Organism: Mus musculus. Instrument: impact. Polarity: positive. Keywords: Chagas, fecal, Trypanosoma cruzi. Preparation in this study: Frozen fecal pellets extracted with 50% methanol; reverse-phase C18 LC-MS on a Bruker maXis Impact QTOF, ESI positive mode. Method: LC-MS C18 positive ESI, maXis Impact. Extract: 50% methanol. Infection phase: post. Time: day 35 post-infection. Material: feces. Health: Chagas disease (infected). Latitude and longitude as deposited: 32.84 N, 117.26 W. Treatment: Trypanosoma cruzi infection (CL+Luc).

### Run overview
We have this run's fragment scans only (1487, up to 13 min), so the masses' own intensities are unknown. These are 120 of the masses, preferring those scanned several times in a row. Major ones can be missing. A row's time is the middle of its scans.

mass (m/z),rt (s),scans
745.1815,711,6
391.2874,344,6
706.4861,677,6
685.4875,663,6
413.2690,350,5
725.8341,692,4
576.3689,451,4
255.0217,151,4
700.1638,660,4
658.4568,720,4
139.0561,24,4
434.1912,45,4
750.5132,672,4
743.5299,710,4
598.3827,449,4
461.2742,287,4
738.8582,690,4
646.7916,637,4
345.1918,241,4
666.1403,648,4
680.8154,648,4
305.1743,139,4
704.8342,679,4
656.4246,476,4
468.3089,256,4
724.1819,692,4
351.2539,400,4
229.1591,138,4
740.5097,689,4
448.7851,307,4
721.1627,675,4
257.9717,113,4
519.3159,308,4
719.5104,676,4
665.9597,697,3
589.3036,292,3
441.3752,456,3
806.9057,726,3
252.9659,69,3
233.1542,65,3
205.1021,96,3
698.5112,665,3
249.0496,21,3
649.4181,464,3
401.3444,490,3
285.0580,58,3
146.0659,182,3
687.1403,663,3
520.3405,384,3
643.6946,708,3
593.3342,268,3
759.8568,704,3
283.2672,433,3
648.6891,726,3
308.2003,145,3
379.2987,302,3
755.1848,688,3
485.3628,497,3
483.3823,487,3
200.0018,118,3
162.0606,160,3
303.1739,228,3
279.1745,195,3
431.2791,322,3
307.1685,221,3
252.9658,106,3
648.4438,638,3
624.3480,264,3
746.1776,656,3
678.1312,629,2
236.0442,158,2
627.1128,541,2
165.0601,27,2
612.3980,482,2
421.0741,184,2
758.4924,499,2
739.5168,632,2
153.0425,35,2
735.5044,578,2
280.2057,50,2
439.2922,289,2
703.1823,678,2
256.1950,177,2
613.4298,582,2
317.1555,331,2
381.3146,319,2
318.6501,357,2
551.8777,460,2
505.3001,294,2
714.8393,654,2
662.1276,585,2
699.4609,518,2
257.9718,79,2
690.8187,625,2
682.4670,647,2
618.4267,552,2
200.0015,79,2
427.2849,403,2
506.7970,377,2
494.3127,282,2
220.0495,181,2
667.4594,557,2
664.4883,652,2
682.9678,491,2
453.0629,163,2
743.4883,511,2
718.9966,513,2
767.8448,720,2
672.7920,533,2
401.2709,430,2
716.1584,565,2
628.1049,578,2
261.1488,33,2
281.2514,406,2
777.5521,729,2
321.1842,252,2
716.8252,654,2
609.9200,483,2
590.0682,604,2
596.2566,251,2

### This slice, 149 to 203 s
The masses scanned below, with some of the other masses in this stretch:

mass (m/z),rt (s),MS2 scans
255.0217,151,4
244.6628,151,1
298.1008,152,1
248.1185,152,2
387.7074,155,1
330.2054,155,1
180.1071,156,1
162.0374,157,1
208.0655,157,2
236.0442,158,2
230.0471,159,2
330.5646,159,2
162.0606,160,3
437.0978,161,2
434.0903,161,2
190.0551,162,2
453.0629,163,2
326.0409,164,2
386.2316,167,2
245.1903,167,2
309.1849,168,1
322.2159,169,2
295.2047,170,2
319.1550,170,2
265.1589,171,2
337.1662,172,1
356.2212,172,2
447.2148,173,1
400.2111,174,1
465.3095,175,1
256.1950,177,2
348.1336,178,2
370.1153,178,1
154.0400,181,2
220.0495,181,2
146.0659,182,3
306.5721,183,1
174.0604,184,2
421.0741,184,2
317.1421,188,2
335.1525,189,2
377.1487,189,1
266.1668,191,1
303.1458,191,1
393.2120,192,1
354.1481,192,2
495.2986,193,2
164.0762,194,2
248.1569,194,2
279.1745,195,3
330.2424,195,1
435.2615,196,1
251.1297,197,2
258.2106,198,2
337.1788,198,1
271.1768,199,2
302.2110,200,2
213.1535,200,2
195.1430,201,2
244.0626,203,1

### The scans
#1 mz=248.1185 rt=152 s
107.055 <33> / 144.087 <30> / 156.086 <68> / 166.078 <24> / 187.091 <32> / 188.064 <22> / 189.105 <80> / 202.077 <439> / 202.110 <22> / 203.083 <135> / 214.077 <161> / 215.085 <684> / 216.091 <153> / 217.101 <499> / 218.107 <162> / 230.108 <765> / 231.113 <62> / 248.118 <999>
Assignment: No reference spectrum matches. No formula scored well. Neutral losses: H2O to 230.108, CH2O to 218.107, CH4O to 216.091, C2H6O to 202.077.

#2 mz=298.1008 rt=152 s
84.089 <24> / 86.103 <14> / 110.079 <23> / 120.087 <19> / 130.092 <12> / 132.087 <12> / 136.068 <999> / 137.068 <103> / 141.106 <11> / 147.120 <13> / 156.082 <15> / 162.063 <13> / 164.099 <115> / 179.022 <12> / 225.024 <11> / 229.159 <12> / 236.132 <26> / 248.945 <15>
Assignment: Tentatively 5'-methylthioadenosine, CSCC1OC(n2cnc3c(N)ncnc32)C(O)C1O (C11H15N5O3S, [M+H]+). This scan alone may not settle the call. Estimated probability 0.52.
Structure candidates for C11H15N5O3S [M+H]+, most likely first:
- 5'-methylthioadenosine, CSCC1OC(n2cnc3c(N)ncnc32)C(O)C1O 52%
- something else 48%

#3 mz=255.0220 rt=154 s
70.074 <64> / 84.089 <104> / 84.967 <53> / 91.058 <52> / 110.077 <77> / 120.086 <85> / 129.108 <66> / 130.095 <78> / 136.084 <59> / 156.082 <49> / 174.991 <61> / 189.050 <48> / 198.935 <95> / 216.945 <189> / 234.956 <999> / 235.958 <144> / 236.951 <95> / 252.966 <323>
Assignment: Reads as inorganic or metal-containing ion. Estimated probability 0.80.

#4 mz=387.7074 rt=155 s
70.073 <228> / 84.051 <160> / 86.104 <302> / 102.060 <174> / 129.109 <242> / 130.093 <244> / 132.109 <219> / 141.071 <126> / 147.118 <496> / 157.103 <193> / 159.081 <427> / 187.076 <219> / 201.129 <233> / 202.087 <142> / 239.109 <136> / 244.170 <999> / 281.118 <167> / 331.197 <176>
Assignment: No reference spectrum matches. No formula scored well. Fragments with one fitting formula: 157.103 C12H13+, 147.118 C11H15+, 141.071 C11H9+.

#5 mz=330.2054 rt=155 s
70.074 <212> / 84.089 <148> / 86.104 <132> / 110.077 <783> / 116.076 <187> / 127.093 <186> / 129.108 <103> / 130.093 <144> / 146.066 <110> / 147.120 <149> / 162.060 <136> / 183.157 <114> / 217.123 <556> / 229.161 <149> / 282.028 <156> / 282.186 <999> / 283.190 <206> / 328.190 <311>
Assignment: Ion formula probably C15H28N3O5+. This scan alone may not settle the call. Much of the strong signal is not assigned to this ion.

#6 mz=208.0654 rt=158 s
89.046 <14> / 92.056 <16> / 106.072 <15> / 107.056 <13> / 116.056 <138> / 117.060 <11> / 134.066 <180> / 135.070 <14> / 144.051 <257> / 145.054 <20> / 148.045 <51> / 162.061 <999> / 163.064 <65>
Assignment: Ion C7H14NO4S+, likely [M+H]+ of C7H13NO4S; structure open. This scan alone may not settle the call. Estimated probability 0.77.
Peaks:
- 162.061 = C6H12NO2S+

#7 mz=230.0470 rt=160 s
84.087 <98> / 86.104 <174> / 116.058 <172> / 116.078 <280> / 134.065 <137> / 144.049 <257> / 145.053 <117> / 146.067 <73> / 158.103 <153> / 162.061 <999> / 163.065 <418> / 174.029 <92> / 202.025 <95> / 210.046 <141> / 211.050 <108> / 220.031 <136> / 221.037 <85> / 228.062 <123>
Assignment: Elutes with scan 6, and the two masses fit one molecule, C7H13NO4S, as [M+H]+ there and [M+Na]+ here. So this ion is probably C7H13NNaO4S+.

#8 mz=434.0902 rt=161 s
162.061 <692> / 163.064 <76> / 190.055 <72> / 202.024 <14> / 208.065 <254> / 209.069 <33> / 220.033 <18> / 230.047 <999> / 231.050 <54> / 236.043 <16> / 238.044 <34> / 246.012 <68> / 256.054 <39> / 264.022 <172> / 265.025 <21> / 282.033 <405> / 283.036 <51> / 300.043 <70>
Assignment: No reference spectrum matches. Candidate ion formulas, none certain: C15H20N3O10S+, score 0.09.

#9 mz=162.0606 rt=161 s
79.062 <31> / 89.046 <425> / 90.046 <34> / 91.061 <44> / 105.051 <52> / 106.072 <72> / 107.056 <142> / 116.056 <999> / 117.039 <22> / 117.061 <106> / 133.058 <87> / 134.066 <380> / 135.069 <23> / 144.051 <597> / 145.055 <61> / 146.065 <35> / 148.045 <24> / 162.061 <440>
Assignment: Ion formula probably C6H12NO2S+. This scan alone may not settle the call.

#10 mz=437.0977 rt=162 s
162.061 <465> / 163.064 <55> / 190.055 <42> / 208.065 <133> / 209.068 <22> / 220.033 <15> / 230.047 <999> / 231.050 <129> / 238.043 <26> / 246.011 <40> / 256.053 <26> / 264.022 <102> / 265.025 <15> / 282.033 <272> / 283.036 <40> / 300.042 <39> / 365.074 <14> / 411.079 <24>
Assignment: Ion formula probably C20H18N2NaO8+. Estimated probability 0.87.
Peaks:
- 230.047 = C12H8NO4+

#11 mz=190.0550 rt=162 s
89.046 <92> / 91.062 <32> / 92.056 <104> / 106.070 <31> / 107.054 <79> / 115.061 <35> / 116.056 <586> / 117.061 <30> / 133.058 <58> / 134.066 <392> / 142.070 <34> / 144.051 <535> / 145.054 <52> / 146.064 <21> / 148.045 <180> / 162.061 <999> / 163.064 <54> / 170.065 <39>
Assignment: The ion is C7H12NO3S+. This scan alone may not settle the call.

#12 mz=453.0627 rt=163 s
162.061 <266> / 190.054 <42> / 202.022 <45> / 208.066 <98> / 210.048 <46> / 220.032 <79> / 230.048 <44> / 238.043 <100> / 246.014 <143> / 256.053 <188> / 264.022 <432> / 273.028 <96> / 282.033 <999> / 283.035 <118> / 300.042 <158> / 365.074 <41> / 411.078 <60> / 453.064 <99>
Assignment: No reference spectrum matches. Candidate ion formulas, none certain: C18H17N2O10S+, score 0.24.

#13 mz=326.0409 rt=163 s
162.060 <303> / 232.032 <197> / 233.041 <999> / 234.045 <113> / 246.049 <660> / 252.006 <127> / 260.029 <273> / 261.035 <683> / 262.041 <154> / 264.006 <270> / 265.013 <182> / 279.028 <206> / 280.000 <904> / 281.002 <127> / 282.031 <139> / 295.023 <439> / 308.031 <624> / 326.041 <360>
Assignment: Likely Urothion, CSc1c(C(O)CO)sc2nc3nc(N)[nH]c(=O)c3nc12 (C11H11N5O3S2, [M+H]+).

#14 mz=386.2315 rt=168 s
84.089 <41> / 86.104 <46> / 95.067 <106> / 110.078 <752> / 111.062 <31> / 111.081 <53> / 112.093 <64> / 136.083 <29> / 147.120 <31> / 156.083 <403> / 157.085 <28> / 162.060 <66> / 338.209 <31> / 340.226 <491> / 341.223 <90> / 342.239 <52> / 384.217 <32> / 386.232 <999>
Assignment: Ion formula probably C18H32N3O6+. This scan alone may not settle the call.

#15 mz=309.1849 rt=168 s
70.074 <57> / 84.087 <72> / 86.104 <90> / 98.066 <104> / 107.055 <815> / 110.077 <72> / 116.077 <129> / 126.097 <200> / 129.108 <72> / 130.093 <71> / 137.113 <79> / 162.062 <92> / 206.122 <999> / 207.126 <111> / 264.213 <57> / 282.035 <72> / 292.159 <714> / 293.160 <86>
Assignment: Ion formula probably C16H25N2O4+. This scan alone may not settle the call. Much of the strong signal is not assigned to this ion.

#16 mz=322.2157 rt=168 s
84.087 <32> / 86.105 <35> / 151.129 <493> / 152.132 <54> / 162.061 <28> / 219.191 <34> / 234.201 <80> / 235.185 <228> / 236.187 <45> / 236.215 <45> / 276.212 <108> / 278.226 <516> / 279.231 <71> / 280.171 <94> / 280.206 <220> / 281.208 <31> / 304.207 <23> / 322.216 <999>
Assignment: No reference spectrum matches. No formula scored well. Neutral losses: C2H2O to 280.206, C3H6 to 280.171, CO2 to 278.226, CH2O2 to 276.212.

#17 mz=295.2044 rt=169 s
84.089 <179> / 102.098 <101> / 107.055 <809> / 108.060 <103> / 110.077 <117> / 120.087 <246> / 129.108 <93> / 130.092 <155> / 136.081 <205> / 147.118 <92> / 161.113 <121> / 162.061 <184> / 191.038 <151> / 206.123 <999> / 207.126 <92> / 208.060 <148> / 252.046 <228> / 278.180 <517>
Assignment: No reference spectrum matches. No formula scored well. Neutral losses: NH3 to 278.180. Fragments with one fitting formula: 147.118 C11H15+.

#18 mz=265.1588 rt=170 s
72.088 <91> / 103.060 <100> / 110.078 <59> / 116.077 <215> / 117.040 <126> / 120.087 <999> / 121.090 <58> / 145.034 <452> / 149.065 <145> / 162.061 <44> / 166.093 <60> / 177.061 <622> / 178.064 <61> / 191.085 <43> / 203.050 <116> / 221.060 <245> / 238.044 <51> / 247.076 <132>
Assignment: Ion C14H21N2O3+, likely [M+H]+ of C14H20N2O3; structure open. Much of the strong signal is not assigned to this ion.

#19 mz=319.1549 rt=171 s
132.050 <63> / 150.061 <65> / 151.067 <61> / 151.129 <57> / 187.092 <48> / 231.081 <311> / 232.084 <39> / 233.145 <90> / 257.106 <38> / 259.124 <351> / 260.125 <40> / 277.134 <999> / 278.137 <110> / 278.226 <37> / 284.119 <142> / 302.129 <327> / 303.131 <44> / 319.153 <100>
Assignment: Ion formula probably C14H19N6O3+. This scan alone may not settle the call. Estimated probability 0.66.
Peaks:
- 277.134 = C13H17N4O3+
- 284.119 = C14H14N5O2+
- 302.129 = C14H16N5O3+
- 319.153 = precursor

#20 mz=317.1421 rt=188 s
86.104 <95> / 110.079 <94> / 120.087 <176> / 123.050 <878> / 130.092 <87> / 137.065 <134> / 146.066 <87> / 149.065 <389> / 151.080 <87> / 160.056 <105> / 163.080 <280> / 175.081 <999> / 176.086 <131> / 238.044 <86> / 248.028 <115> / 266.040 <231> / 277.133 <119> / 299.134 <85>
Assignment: Ion formula probably C18H21O5+. This scan alone may not settle the call. Much of the strong signal is not assigned to this ion.

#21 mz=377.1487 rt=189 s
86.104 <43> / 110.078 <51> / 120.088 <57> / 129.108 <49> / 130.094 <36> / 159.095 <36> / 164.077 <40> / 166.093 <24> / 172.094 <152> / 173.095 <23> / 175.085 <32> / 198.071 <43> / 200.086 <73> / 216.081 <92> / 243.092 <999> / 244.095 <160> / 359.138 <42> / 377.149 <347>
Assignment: Tentatively Riboflavin, Cc1cc2nc3c(=O)[nH]c(=O)nc-3n(CC(O)C(O)C(O)CO)c2cc1C (C17H20N4O6, [M+H]+). Estimated probability 0.52. Likely class: Pteridines and derivatives. This scan alone may not settle the call.
Peaks:
- 216.081 = C16H10N+
- 359.138 = C17H19N4O5+
- 377.149 = precursor
Structure candidates for C17H20N4O6 [M+H]+, most likely first:
- Riboflavin, Cc1cc2nc3c(=O)[nH]c(=O)nc-3n(CC(O)C(O)C(O)CO)c2cc1C 52%
- Cc1ccc2c(nc3c(=O)[nH]c(=O)nc-3n2CC(O)C(O)C(O)CO)c1C 8%
- something else 40%

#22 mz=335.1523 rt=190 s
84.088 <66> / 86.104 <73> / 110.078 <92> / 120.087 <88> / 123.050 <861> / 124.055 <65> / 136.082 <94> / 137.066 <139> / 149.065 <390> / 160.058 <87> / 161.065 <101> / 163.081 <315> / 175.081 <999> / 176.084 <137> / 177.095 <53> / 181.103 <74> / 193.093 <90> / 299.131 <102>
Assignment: Ion C18H23O6+, likely [M+H]+ of C18H22O6; structure open. Much of the strong signal is not assigned to this ion.

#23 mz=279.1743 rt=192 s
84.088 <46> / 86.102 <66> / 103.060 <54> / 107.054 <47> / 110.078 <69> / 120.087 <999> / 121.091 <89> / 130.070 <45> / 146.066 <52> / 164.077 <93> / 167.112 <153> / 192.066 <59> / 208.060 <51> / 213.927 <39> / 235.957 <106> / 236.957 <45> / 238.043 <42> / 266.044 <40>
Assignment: Ion formula probably C15H23N2O3+. This scan alone may not settle the call. Much of the strong signal is not assigned to this ion.

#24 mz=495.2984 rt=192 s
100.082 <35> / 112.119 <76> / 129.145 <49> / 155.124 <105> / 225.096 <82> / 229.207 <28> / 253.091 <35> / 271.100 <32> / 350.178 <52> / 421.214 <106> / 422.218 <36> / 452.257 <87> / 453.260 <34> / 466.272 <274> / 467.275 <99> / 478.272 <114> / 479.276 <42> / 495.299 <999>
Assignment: Ion C28H39N4O4+, likely [M+H]+ of C28H38N4O4; structure open. Estimated probability 0.77.
Peaks:
- 350.178 = C22H24NO3+
- 421.214 = C25H29N2O4+
- 452.257 = C26H34N3O4+
- 466.272 = C27H36N3O4+
- 478.272 = C28H36N3O4+
- 495.299 = precursor
Structure candidates for C28H38N4O4 [M+H]+, most likely first:
- O=C1CC2NCCCNCCCCN(CCCN1)C(=O)CCc1ccc(O)c(c1)Oc1ccc2cc1 (in silico) 17%
- something else 83%

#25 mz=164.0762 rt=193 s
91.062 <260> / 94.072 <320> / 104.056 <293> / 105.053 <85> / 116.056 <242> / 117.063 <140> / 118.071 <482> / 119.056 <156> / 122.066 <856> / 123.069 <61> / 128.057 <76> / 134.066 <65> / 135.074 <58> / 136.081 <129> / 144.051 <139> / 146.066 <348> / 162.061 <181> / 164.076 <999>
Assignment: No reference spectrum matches. No formula scored well. Neutral losses: H2O to 146.066, C2H2O to 122.066, CH3NO to 119.056, CH2O2 to 118.071.

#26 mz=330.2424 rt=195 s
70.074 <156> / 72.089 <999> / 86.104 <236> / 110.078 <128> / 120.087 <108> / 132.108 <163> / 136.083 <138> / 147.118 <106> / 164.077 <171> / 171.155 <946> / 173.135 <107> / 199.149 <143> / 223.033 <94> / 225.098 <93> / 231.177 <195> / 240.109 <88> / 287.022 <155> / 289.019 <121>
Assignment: Ion formula probably C16H32N3O4+. Much of the strong signal is not assigned to this ion.

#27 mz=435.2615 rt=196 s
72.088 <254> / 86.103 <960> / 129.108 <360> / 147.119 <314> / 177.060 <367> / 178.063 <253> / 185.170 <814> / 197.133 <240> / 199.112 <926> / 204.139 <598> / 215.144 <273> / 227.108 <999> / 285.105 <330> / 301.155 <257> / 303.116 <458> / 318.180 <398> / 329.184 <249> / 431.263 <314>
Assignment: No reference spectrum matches. No formula scored well. Fragments with one fitting formula: 147.119 C11H15+.

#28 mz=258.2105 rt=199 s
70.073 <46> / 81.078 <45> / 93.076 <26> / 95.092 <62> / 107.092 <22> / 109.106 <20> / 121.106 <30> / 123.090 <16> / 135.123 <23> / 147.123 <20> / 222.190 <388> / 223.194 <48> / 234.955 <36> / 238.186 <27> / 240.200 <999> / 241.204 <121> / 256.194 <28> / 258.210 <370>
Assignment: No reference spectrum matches. No formula scored well. Neutral losses: H2O to 240.200, 2 H2O to 222.190.

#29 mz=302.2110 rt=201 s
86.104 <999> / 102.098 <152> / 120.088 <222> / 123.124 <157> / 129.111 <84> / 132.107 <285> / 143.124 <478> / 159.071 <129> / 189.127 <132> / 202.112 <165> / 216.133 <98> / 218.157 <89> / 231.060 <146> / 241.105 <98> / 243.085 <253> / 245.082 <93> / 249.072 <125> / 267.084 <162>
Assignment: Ion formula probably C14H28N3O4+. This scan alone may not settle the call. Much of the strong signal is not assigned to this ion.

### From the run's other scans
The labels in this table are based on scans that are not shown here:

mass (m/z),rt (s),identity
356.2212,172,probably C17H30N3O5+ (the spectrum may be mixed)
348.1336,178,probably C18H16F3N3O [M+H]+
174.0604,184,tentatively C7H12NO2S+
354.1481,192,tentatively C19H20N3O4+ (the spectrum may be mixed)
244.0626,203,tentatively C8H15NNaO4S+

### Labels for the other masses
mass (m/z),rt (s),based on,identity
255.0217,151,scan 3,probably an inorganic or metal-containing ion
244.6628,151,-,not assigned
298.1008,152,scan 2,"tentatively 5'-methylthioadenosine, C11H15N5O3S [M+H]+"
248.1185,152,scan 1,not assigned
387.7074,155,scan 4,not assigned
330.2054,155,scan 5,tentatively C15H28N3O5+ (the spectrum may be mixed)
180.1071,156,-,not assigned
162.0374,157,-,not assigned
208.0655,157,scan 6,probably C7H13NO4S [M+H]+
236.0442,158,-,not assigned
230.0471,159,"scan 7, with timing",probably [M+Na]+ of the molecule that gives 208.0655 (C7H13NO4S)
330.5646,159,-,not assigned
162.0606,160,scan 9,tentatively C6H12NO2S+
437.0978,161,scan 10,tentatively C20H18N2NaO8+
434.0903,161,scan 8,not assigned
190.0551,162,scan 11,probably C7H12NO3S+
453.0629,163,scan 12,not assigned
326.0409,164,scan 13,"likely Urothion, C11H11N5O3S2 [M+H]+"
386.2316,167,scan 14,tentatively C18H32N3O6+
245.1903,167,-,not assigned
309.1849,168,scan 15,tentatively C16H25N2O4+ (the spectrum may be mixed)
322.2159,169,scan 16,not assigned
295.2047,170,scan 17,not assigned
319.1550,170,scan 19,tentatively C14H19N6O3+
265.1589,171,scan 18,probably C14H20N2O3 [M+H]+ (the spectrum may be mixed)
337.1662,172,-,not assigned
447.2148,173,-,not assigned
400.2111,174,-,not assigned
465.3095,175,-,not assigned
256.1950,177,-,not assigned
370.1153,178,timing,probably [M+Na]+ of the molecule that gives 348.1336 (C18H16F3N3O)
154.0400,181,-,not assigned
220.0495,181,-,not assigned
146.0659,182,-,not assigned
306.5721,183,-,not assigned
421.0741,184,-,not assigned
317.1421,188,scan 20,tentatively C18H21O5+ (the spectrum may be mixed)
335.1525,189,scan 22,probably C18H22O6 [M+H]+ (the spectrum may be mixed)
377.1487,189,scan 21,"tentatively Riboflavin, C17H20N4O6 [M+H]+"
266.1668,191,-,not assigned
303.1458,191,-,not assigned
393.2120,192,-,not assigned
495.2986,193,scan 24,probably C28H38N4O4 [M+H]+
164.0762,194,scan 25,not assigned
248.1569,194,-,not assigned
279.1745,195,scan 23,tentatively C15H23N2O3+ (the spectrum may be mixed)
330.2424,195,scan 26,tentatively C16H32N3O4+ (the spectrum may be mixed)
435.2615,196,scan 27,not assigned
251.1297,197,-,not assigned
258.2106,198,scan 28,not assigned
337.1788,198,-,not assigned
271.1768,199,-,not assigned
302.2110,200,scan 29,tentatively C14H28N3O4+ (the spectrum may be mixed)
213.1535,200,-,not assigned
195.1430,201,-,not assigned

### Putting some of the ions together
- At 157 s, 2 masses probably come from one molecule, C7H13NO4S: 208.0655 [M+H]+ and 230.0471 [M+Na]+.
- At 178 s, 2 masses probably come from one molecule, C18H16F3N3O: 348.1336 [M+H]+ and 370.1153 [M+Na]+.